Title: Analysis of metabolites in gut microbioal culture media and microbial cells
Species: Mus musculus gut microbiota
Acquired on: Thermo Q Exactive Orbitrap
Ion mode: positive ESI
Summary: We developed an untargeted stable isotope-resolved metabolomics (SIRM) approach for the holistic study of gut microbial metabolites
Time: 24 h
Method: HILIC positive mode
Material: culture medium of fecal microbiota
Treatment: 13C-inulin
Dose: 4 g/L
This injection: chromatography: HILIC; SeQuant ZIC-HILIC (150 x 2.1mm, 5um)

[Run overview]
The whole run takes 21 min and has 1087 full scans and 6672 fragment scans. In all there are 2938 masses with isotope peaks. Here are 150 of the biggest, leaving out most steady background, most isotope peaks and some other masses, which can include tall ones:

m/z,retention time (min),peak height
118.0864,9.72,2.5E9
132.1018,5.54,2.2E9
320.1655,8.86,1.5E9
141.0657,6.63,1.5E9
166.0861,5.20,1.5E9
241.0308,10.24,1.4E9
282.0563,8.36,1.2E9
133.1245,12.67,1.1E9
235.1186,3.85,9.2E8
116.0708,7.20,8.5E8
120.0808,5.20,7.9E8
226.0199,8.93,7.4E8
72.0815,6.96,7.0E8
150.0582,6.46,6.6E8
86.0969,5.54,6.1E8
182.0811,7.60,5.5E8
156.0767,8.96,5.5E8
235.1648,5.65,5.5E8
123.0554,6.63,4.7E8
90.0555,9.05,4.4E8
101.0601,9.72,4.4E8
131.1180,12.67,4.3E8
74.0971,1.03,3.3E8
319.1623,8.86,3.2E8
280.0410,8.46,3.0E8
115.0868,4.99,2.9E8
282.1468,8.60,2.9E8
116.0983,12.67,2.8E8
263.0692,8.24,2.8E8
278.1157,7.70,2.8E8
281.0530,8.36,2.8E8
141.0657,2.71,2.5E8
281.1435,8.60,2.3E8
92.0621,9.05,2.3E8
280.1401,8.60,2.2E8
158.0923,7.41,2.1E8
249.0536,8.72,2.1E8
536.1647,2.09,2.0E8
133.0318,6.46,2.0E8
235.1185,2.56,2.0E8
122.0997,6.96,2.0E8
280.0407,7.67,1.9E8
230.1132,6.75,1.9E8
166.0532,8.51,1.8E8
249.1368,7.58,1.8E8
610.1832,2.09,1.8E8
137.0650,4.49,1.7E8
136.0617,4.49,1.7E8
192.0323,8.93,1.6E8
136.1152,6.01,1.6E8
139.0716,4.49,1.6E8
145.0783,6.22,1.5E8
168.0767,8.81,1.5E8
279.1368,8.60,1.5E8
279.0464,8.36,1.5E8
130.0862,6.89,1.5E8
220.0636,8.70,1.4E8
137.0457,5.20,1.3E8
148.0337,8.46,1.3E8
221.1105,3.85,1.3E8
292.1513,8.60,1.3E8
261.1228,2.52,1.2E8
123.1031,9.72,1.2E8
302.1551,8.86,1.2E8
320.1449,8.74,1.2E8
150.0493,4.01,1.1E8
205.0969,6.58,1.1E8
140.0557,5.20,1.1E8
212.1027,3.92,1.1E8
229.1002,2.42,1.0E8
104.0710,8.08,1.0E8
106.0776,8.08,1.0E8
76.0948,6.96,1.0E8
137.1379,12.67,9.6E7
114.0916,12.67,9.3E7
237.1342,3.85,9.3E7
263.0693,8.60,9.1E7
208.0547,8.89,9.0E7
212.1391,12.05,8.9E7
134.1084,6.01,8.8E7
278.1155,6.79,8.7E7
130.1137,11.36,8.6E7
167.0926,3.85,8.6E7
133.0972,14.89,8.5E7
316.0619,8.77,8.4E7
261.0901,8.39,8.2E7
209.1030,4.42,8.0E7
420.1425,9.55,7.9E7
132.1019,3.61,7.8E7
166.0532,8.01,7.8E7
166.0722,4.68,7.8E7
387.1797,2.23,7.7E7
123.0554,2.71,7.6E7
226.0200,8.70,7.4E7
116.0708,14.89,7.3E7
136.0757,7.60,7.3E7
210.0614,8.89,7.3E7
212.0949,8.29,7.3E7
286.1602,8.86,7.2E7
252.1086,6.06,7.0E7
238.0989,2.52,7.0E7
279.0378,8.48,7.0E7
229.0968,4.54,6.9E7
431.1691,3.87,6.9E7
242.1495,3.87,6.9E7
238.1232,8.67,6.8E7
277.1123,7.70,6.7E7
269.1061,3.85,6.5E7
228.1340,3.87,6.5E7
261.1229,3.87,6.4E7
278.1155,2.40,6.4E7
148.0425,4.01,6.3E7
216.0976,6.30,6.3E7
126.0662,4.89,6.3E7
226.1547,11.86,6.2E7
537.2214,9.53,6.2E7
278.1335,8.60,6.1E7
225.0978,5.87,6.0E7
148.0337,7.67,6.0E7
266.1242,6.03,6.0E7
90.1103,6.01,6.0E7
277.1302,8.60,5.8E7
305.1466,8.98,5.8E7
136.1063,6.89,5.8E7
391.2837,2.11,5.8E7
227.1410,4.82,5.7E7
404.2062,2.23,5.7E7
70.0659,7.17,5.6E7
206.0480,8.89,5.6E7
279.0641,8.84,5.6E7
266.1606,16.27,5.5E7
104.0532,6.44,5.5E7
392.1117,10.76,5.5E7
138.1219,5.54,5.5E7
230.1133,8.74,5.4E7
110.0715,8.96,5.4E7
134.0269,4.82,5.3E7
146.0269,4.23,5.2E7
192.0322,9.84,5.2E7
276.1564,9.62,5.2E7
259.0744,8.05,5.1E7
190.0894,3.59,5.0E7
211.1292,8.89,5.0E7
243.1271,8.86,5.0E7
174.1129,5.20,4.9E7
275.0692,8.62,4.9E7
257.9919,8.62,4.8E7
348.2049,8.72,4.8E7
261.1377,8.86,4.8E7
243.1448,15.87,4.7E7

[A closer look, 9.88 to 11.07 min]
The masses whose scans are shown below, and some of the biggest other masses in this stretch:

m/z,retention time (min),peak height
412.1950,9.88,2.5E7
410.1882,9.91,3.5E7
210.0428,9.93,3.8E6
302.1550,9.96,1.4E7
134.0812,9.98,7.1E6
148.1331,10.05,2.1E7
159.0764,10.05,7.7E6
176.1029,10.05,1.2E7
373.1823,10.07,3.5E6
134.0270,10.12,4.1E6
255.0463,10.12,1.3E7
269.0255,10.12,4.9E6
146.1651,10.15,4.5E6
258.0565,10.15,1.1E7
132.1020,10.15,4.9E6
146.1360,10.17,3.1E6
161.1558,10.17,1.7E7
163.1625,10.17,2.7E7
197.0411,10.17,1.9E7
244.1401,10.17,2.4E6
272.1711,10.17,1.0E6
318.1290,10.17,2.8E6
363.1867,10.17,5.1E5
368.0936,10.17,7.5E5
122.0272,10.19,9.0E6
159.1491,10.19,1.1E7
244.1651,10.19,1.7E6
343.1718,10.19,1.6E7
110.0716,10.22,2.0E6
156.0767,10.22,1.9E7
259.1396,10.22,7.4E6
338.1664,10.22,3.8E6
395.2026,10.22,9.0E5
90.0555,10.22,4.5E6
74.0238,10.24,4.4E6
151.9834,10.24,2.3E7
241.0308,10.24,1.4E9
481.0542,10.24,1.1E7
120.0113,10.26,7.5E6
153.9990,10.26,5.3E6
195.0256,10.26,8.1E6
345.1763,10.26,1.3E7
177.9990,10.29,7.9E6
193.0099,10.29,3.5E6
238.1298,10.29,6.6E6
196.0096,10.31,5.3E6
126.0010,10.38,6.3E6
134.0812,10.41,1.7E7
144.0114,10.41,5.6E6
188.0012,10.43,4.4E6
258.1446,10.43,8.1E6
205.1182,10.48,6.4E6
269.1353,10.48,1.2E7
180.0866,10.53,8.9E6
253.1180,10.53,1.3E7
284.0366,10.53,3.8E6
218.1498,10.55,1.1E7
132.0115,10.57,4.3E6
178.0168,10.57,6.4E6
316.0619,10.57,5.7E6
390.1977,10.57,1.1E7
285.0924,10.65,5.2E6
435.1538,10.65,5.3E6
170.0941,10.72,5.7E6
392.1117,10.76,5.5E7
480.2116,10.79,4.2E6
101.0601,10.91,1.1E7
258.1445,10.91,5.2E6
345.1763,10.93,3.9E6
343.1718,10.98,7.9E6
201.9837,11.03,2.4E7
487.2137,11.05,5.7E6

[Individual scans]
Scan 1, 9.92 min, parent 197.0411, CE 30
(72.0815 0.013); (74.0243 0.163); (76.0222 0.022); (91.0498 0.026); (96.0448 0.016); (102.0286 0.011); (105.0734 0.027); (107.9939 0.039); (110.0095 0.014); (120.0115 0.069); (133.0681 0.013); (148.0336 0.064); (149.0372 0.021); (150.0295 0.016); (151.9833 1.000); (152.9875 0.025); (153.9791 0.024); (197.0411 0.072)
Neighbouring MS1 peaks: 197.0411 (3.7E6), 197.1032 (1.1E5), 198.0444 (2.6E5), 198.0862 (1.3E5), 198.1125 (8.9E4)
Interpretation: C5H13N2O2S2+; most likely C5H12N2O2S2 as [M+H]+. No structure assigned. (p = 0.97).
Ranked candidates for C5H12N2O2S2 [M+H]+:
  49% 2-amino-3-(2-aminoethyldisulfanyl)propanoic acid, NCCSSCC(N)C(=O)O
  51% something else
Peak assignments:
  197.0411 C5H13N2O2S2+ (precursor)
  151.9833 C3H6NO2S2+ (loss of C2H7N)
  120.0115 C3H6NO2S+ (loss of C2H7NS)
  74.0243 C2H4NO2+ (loss of C3H9NS2)

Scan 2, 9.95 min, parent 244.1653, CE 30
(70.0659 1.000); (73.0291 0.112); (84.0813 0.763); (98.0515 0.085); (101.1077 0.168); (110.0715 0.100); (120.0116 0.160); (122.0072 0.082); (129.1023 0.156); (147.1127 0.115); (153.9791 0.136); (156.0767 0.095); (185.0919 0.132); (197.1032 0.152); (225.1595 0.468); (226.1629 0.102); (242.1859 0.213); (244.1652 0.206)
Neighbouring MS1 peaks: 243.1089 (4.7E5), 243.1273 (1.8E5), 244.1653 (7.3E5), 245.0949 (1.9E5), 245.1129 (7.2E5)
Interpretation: The ion is C11H22N3O3+. (p = 1.00). Likely class: Carboxylic acids and derivatives.
Peak assignments:
  244.1652 C11H22N3O3+ (precursor)
  185.0919 C8H13N2O3+ (loss of C3H9N)
  156.0767 C6H10N3O2+ (loss of C5H12O)
  147.1127 C6H15N2O2+ (loss of C5H7NO)
  129.1023 C6H13N2O+ (loss of C5H9NO2)
  110.0715 C5H8N3+ (loss of C6H14O3)
  101.1077 C5H13N2+ (loss of C6H9NO3)
  84.0813 C5H10N+ (loss of C6H12N2O3)
  73.0291 C3H5O2+ (loss of C8H17N3O)
  70.0659 C4H8N+ (loss of C7H14N2O3)

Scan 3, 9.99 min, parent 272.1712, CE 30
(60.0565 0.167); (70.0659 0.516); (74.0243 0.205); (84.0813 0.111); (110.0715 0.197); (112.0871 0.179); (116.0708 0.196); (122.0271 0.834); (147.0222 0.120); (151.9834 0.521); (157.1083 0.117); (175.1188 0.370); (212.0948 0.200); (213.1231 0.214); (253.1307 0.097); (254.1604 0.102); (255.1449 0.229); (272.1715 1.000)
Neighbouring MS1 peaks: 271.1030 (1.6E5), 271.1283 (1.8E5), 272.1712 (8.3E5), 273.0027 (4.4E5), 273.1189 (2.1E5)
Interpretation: C11H22N5O3+; most likely C11H21N5O3 as [M+H]+. No structure assigned. (p = 0.98). Likely class: Carboxylic acids and derivatives.
Peak assignments:
  272.1715 C11H22N5O3+ (precursor)
  255.1449 C11H19N4O3+ (loss of NH3)
  254.1604 C11H20N5O2+ (loss of H2O)
  213.1231 C10H17N2O3+ (loss of CH5N3)
  175.1188 C6H15N4O2+ (loss of C5H7NO)
  157.1083 C6H13N4O+ (loss of C5H9NO2)
  116.0708 C5H10NO2+ (loss of C6H12N4O)
  112.0871 C5H10N3+ (loss of C6H12N2O3)
  110.0715 C5H8N3+ (loss of C6H14N2O3)
  84.0813 C5H10N+ (loss of C6H12N4O3)
  74.0243 C2H4NO2+ (loss of C9H18N4O)
  70.0659 C4H8N+

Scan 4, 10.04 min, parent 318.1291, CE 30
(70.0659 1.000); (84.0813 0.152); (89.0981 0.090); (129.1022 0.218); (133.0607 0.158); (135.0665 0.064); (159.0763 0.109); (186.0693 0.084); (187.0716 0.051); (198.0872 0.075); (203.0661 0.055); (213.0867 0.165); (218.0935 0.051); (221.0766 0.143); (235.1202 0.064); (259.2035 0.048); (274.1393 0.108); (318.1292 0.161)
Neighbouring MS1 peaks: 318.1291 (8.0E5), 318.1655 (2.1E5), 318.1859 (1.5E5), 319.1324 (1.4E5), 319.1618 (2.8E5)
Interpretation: Ion C12H20N3O7+; neutral C12H19N3O7, RDBE 5; structure open.
Peak assignments:
  318.1292 C12H20N3O7+ (precursor)
  274.1393 C11H20N3O5+ (loss of CO2)
  221.0766 C7H13N2O6+ (loss of C5H7NO)
  218.0935 C11H12N3O2+
  213.0867 C9H13N2O4+ (loss of C3H7NO3)
  203.0661 C7H11N2O5+ (loss of C5H9NO2)
  198.0872 C8H12N3O3+ (loss of C4H8O4)
  187.0716 C7H11N2O4+ (loss of C5H9NO3)
  159.0763 C6H11N2O3+ (loss of C6H9NO4)
  133.0607 C4H9N2O3+ (loss of C8H11NO4)
  129.1022 C6H13N2O+ (loss of C6H7NO6)
  84.0813 C5H10N+
  70.0659 C4H8N+

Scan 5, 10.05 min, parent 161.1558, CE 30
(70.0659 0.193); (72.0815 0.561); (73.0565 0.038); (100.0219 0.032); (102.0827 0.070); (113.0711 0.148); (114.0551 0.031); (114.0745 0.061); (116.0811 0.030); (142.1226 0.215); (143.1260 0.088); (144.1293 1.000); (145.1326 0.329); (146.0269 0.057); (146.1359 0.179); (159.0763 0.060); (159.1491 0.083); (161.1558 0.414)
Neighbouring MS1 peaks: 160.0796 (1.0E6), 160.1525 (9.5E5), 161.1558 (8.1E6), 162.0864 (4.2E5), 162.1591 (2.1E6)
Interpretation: The ion is C8H19N2O+. What was isolated is the M+2 isotope of that ion.

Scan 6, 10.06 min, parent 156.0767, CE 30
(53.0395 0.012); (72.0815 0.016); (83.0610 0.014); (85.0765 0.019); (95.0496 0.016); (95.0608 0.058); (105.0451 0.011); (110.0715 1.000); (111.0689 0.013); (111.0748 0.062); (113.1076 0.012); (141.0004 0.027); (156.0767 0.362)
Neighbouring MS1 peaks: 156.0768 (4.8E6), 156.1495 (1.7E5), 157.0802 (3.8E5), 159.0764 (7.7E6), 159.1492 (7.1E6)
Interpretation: The ion is C6H10N3O2+. (p = 1.00).
Peak assignments:
  156.0767 C6H10N3O2+ (precursor)
  110.0715 C5H8N3+ (loss of CH2O2)
  95.0608 C5H7N2+ (loss of CH3NO2)

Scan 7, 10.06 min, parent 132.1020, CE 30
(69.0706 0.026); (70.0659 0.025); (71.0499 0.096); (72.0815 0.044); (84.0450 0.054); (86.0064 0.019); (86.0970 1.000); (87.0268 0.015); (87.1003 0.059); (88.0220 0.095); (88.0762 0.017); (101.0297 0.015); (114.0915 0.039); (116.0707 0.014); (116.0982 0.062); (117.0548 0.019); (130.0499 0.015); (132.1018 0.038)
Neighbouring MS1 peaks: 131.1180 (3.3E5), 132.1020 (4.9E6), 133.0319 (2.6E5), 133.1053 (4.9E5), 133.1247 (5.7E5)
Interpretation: C6H14NO2+; most likely C6H13NO2 as [M+H]+. No structure assigned. (p = 0.94). Likely class: Carboxylic acids and derivatives.
Ranked candidates for C6H13NO2 [M+H]+:
  9% 2-(propylamino)propanoic acid, CCCNC(C)C(=O)O
  9% Leucine, CC(C)CC(N)C(=O)O
  82% something else
Peak assignments:
  132.1018 C6H14NO2+ (precursor)
  86.0970 C5H12N+ (loss of CH2O2)
  84.0450 C4H6NO+
  72.0815 C4H10N+ (loss of C2H4O2)
  71.0499 C4H7O+ (loss of C2H7NO)

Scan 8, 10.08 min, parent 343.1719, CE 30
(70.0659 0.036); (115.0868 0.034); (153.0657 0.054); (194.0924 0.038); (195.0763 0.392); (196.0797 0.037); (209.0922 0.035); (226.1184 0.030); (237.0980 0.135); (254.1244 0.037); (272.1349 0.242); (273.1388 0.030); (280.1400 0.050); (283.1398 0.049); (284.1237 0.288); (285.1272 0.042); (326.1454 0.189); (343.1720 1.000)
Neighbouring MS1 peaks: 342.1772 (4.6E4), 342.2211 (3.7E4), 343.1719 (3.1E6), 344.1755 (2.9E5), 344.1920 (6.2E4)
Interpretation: Tentative composition C13H23N6O5+. (p = 0.59).
Peak assignments:
  343.1720 C13H23N6O5+ (precursor)
  326.1454 C13H20N5O5+ (loss of NH3)
  284.1237 C12H18N3O5+ (loss of CH5N3)
  283.1398 C12H19N4O4+ (loss of CH4N2O)
  280.1400 C12H18N5O3+ (loss of CH5NO2)
  272.1349 C10H18N5O4+ (loss of C3H5NO)
  254.1244 C10H16N5O3+ (loss of C3H7NO2)
  237.0980 C10H13N4O3+ (loss of C3H10N2O2)
  226.1184 C10H16N3O3+ (loss of C3H7N3O2)
  209.0922 C10H13N2O3+ (loss of C3H10N4O2)
  195.0763 C9H11N2O3+ (loss of C4H12N4O2)
  194.0924 C9H12N3O2+ (loss of C4H11N3O3)
  153.0657 C7H9N2O2+ (loss of C6H14N4O3)
  115.0868 C5H11N2O+
  70.0659 C4H8N+

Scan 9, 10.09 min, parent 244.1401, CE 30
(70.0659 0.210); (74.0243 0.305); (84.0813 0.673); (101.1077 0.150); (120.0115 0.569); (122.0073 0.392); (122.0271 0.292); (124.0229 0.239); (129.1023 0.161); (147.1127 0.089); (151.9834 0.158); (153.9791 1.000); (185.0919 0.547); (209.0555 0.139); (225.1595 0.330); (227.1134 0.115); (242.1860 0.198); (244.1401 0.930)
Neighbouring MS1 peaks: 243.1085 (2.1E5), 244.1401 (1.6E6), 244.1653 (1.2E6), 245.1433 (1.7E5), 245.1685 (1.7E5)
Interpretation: Tentative composition C9H18N5O3+. The call may need more than this one scan.

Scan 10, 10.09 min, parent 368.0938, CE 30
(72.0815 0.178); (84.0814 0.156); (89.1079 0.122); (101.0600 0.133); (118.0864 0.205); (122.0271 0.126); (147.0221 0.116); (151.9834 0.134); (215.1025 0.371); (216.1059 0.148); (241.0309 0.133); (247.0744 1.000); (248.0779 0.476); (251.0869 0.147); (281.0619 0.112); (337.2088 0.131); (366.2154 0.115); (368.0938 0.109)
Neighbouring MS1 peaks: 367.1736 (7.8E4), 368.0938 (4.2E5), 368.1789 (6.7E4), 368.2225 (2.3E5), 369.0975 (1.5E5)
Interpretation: Low-mass fragments fit 118.0864 C5H12NO2+, 101.0600 C5H9O2+, 89.1079 C4H13N2+, 84.0814 C5H10N+, 72.0815 C4H10N+. Possible markers: 84.0814 (lysine or pipecolate immonium). No formula scored well. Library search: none. The spectrum may be mixed.

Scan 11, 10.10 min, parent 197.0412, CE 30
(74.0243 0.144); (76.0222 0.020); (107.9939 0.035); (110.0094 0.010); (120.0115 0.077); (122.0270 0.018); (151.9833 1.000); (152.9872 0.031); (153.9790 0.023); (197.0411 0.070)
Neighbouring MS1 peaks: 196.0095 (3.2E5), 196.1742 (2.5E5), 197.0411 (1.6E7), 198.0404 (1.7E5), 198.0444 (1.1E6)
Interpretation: C5H13N2O2S2+; most likely C5H12N2O2S2 as [M+H]+. No structure assigned. (p = 0.98). Likely class: Carboxylic acids and derivatives.
Ranked candidates for C5H12N2O2S2 [M+H]+:
  49% 2-amino-3-(2-aminoethyldisulfanyl)propanoic acid, NCCSSCC(N)C(=O)O
  51% something else
Peak assignments:
  197.0411 C5H13N2O2S2+ (precursor)
  151.9833 C3H6NO2S2+ (loss of C2H7N)
  120.0115 C3H6NO2S+ (loss of C2H7NS)
  74.0243 C2H4NO2+ (loss of C3H9NS2)

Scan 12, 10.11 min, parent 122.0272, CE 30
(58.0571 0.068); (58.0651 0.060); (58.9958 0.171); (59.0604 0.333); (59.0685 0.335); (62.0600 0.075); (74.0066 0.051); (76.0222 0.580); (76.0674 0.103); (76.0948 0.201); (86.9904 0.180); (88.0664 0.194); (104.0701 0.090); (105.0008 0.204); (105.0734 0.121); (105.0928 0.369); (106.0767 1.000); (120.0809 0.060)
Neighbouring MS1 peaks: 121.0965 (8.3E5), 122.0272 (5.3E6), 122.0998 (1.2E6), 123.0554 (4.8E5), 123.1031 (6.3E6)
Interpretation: The ion is C3H8NO2S+. Much of the strong signal is not assigned to this ion.

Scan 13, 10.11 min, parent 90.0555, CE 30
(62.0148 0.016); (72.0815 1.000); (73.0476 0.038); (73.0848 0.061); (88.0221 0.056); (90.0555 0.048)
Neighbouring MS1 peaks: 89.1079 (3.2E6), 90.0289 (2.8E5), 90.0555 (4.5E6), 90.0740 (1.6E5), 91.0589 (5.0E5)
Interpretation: Tentative composition C3H8NO2+. Much of the strong signal is not assigned to this ion.

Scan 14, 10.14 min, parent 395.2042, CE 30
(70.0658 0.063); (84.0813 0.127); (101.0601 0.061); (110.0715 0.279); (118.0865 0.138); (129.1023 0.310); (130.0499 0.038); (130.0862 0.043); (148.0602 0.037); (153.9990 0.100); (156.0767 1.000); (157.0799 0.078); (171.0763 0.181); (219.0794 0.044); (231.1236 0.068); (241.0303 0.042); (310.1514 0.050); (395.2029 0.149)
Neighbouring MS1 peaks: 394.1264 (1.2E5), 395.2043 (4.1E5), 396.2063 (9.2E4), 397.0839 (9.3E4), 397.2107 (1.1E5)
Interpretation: Low-mass fragments fit 171.0763 C7H11N2O3+, 156.0767 C6H10N3O2+, 118.0865 C5H12NO2+, 101.0601 C5H9O2+, 84.0813 C5H10N+, 70.0658 C4H8N+. Formula candidates: C17H27N6O5+ 0.17. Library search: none.

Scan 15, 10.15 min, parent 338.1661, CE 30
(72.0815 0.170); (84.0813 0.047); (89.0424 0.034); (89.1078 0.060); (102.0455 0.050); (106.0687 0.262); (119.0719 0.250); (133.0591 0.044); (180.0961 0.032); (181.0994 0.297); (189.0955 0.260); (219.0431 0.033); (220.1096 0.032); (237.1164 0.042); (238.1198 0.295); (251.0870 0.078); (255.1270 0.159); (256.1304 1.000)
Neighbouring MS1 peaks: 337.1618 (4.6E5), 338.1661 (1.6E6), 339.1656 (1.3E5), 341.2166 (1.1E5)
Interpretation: Low-mass fragments fit 89.1078 C4H13N2+, 72.0815 C4H10N+. No formula scored well. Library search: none.

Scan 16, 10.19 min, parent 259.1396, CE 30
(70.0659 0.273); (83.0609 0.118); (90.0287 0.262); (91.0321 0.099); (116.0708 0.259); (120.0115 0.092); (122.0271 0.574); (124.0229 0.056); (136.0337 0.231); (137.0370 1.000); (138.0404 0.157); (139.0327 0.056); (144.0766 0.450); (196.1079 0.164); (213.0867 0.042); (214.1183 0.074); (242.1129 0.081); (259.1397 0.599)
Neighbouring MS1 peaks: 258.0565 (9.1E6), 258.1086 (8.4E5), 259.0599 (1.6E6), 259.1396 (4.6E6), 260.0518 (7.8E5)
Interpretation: Tentative composition C10H19N4O4+.

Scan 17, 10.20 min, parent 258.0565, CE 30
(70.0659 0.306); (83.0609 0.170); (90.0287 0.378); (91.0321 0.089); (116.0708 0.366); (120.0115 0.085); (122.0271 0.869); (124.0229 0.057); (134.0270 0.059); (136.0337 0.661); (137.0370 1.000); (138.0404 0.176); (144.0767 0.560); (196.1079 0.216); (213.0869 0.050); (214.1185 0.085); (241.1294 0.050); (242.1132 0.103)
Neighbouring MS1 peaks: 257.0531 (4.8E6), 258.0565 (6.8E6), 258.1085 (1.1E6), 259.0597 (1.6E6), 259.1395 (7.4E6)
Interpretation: Low-mass fragments fit 116.0708 C5H10NO2+, 83.0609 C4H7N2+, 70.0659 C4H8N+. Possible markers: 70.0659 (proline immonium). No formula scored well. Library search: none.

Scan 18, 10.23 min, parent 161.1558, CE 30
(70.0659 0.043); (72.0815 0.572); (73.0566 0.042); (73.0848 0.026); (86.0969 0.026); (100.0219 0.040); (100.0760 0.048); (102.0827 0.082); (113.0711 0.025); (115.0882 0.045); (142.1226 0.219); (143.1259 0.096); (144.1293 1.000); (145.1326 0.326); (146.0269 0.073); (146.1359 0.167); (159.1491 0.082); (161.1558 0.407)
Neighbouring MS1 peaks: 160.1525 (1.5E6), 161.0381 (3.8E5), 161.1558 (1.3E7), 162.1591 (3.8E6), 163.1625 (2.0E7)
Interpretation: The ion is C8H19N2O+. What was isolated is the M+2 isotope of that ion.

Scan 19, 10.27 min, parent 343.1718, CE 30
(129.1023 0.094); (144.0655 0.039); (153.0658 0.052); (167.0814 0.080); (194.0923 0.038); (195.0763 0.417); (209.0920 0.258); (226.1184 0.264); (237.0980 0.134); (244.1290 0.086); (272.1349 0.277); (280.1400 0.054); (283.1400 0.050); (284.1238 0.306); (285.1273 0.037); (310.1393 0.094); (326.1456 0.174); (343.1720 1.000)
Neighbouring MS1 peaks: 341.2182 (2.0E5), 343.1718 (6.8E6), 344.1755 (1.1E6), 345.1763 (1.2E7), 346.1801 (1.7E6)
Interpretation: Tentative composition C13H23N6O5+. (p = 0.59).
Peak assignments:
  343.1720 C13H23N6O5+ (precursor)
  326.1456 C13H20N5O5+ (loss of NH3)
  310.1393 C12H18N6O4+•
  284.1238 C12H18N3O5+ (loss of CH5N3)
  283.1400 C12H19N4O4+ (loss of CH4N2O)
  280.1400 C12H18N5O3+ (loss of CH5NO2)
  272.1349 C10H18N5O4+ (loss of C3H5NO)
  244.1290 C10H18N3O4+ (loss of C3H5N3O)
  237.0980 C10H13N4O3+ (loss of C3H10N2O2)
  226.1184 C10H16N3O3+ (loss of C3H7N3O2)
  209.0920 C10H13N2O3+ (loss of C3H10N4O2)
  195.0763 C9H11N2O3+ (loss of C4H12N4O2)
  194.0923 C9H12N3O2+ (loss of C4H11N3O3)
  167.0814 C8H11N2O2+ (loss of C5H12N4O3)
  153.0658 C7H9N2O2+ (loss of C6H14N4O3)
  144.0655 C6H10NO3+ (loss of C7H13N5O2)
  129.1023 C6H13N2O+

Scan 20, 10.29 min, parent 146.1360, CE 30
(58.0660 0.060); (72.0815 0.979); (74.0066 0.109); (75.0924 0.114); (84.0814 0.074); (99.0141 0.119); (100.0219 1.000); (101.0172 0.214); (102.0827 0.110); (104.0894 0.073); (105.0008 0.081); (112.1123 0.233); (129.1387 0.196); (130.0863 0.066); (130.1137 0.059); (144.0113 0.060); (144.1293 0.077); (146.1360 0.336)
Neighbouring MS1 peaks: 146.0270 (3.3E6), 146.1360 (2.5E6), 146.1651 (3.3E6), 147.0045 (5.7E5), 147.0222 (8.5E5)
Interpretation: No formula scored well. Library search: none. The spectrum may be mixed.

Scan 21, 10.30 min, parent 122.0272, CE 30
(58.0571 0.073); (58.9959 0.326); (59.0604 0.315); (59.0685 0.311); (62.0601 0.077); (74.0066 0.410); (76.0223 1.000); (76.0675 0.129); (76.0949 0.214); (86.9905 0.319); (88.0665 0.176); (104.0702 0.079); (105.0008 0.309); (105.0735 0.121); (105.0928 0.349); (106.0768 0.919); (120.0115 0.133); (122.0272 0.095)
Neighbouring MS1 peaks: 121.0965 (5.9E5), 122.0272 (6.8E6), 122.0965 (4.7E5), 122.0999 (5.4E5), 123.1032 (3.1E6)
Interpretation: The ion is C3H8NO2S+. This scan alone may not settle the call.

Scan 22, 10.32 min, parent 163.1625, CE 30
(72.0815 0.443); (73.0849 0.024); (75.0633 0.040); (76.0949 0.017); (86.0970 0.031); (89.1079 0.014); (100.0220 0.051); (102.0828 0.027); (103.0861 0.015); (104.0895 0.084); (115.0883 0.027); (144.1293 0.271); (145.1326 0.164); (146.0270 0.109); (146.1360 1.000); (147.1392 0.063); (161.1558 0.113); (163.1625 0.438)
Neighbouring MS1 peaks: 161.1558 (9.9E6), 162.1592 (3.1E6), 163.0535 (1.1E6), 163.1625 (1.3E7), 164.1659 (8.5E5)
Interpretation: Neutral losses: NH3 to 146.1360. No formula scored well. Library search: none.

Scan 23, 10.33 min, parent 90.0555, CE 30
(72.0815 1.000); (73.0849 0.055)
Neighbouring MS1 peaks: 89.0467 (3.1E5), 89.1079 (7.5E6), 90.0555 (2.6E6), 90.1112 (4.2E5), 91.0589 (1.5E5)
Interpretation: The ion is C3H8NO2+. Much of the strong signal is not assigned to this ion.

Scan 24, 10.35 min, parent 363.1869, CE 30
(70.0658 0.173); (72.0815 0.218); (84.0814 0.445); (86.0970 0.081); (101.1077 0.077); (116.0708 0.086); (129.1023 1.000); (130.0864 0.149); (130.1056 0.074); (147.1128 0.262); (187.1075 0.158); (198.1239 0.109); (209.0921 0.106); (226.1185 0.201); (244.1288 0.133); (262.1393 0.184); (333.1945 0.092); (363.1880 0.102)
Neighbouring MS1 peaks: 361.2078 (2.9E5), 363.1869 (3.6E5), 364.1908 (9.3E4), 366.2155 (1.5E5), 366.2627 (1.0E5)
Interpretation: C14H27N4O7+; most likely C14H26N4O7 as [M+H]+. No structure assigned. (p = 0.98).
Peak assignments:
  363.1880 C14H27N4O7+ (precursor)
  262.1393 C10H20N3O5+ (loss of C4H7NO2)
  244.1288 C10H18N3O4+ (loss of C4H9NO3)
  226.1185 C10H16N3O3+ (loss of C4H11NO4)
  198.1239 C9H16N3O2+ (loss of C5H11NO5)
  187.1075 C8H15N2O3+ (loss of C6H12N2O4)
  147.1128 C6H15N2O2+
  130.0864 C6H12NO2+
  129.1023 C6H13N2O+
  116.0708 C5H10NO2+
  101.1077 C5H13N2+
  86.0970 C5H12N+
  84.0814 C5H10N+
  72.0815 C4H10N+
  70.0658 C4H8N+

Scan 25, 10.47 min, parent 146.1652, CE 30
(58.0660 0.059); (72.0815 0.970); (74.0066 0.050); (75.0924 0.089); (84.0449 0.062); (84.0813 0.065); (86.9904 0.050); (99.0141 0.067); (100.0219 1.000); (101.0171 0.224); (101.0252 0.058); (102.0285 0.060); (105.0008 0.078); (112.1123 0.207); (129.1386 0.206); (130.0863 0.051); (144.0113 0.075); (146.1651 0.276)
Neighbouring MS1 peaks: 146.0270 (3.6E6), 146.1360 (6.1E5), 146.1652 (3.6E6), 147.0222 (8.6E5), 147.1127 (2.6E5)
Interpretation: The ion is C7H20N3+. The spectrum may be mixed.

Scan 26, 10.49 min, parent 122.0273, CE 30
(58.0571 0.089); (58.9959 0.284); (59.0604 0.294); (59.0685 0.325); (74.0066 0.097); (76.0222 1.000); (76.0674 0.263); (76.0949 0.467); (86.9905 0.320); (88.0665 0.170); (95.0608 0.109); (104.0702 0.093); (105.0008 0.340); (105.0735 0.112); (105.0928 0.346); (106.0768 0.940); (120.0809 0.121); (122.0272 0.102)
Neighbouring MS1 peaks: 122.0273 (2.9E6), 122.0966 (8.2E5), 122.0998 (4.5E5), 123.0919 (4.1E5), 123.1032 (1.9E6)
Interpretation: Tentatively Cysteine, NC(CS)C(=O)O or a related isomer (C3H7NO2S, [M+H]+). Much of the strong signal is not assigned to this ion.

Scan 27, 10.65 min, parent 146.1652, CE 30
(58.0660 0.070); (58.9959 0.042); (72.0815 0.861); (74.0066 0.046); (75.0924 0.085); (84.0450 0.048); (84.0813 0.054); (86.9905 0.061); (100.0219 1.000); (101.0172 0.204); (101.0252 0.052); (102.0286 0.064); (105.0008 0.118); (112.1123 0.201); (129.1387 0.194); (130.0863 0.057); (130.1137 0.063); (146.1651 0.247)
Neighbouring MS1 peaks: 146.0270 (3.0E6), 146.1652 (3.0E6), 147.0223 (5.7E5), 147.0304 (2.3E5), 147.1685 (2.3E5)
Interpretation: The ion is C7H20N3+. The spectrum may be mixed.

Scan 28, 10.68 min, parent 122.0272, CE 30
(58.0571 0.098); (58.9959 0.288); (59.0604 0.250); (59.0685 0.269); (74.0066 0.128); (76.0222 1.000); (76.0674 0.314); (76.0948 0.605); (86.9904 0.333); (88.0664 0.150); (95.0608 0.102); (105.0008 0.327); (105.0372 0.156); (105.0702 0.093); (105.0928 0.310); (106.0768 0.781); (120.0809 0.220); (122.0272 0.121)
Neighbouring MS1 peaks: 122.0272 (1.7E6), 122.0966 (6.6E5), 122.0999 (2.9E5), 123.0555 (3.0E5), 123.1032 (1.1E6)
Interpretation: The ion is C3H8NO2S+. May be an in-source fragment.

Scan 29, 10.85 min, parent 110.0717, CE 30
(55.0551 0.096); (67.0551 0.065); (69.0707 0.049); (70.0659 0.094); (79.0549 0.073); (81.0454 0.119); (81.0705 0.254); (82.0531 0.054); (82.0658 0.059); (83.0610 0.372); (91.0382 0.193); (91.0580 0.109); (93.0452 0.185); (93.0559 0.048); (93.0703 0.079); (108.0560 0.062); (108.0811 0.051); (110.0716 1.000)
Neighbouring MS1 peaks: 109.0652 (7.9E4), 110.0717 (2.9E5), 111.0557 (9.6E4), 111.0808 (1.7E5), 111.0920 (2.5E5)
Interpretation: The ion is C5H8N3+. May be an in-source fragment.

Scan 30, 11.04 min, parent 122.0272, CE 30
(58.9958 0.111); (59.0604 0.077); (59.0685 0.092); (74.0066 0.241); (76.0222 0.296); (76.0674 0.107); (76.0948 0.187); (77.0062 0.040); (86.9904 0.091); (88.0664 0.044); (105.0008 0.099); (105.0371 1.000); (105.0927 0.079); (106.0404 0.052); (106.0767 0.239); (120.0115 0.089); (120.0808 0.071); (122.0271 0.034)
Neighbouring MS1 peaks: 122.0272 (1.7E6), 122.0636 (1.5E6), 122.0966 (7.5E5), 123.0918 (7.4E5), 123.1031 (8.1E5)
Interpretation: Tentative composition C3H8NO2S+. May be an in-source fragment. Much of the strong signal is not assigned to this ion. The spectrum may be mixed.

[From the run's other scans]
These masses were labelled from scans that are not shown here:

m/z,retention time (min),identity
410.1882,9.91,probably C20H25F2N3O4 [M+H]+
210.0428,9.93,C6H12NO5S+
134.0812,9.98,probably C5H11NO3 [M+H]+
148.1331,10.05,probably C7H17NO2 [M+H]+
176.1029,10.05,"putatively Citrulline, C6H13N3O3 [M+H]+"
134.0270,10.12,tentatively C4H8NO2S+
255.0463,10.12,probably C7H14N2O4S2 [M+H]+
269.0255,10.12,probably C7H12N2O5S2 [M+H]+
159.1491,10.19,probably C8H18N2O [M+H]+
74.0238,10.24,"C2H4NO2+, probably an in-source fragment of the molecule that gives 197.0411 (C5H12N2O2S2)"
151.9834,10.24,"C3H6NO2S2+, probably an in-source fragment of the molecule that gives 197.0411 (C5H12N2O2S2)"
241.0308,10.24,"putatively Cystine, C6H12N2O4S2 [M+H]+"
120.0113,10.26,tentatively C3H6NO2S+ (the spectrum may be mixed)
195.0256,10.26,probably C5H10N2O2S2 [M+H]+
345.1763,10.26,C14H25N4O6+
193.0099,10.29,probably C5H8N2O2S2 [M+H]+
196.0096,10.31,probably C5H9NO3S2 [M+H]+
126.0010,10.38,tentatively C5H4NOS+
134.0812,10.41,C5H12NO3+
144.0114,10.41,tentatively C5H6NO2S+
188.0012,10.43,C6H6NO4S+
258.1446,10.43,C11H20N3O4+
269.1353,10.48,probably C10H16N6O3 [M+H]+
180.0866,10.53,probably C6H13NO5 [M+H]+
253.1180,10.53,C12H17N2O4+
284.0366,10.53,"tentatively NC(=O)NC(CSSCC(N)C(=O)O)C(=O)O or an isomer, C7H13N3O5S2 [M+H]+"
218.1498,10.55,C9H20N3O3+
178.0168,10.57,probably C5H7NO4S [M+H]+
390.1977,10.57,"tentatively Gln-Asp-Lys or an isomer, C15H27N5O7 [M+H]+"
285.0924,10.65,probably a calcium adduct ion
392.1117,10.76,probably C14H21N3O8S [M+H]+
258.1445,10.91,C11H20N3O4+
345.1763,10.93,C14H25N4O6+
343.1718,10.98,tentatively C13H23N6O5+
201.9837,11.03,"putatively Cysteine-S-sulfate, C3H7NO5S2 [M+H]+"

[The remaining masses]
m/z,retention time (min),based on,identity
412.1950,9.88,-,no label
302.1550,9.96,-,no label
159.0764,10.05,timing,probably [M+H-NH3]+ of the molecule that gives 176.1029 (putatively Citrulline)
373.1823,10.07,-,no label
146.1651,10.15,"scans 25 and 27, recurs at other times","probably C7H20N3+ (the spectrum may be mixed) (perhaps background, or a peak's tail)"
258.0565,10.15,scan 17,no label
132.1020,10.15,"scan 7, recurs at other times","probably C6H13NO2 [M+H]+ (perhaps background, or a peak's tail)"
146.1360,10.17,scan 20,no label
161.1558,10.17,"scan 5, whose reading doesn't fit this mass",no label
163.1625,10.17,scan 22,no label
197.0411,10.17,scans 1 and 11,probably C5H12N2O2S2 [M+H]+
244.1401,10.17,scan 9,tentatively C9H18N5O3+
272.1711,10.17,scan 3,probably C11H21N5O3 [M+H]+
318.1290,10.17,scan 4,C12H20N3O7+
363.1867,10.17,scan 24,probably C14H26N4O7 [M+H]+
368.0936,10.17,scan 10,no label
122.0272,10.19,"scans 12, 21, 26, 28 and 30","tentatively Cysteine or an isomer, C3H7NO2S [M+H]+ (the spectrum may be mixed)"
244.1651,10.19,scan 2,C11H22N3O3+
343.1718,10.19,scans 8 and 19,tentatively C13H23N6O5+
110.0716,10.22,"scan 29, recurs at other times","probably C5H8N3+ (perhaps background, or a peak's tail)"
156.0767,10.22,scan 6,C6H10N3O2+
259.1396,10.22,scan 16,tentatively C10H19N4O4+
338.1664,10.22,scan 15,no label
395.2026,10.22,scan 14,no label
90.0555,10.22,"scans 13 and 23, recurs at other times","tentatively C3H8NO2+ (the spectrum may be mixed) (perhaps background, or a peak's tail)"
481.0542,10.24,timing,probably [2M+H]+ of the molecule that gives 241.0308 (putatively Cystine)
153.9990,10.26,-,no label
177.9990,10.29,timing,probably [M+H-NH3]+ of the molecule that gives 195.0256 (C5H10N2O2S2)
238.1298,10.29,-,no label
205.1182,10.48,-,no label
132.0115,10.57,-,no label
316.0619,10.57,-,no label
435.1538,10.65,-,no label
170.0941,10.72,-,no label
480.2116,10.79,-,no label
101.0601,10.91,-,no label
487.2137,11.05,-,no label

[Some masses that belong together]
- At 10.05 min, 2 masses probably come from one molecule, putatively Citrulline (C6H13N3O3): 176.1029 [M+H]+ and 159.0764 [M+H-NH3]+.
- At 10.17 min, 3 masses probably come from one molecule, C5H12N2O2S2: 197.0411 [M+H]+, 74.0238 fragment and 151.9834 fragment.
- At 10.24 min, 2 masses probably come from one molecule, putatively Cystine (C6H12N2O4S2): 241.0308 [M+H]+ and 481.0542 [2M+H]+.
- At 10.26 min, 2 masses probably come from one molecule, C5H10N2O2S2: 195.0256 [M+H]+ and 177.9990 [M+H-NH3]+.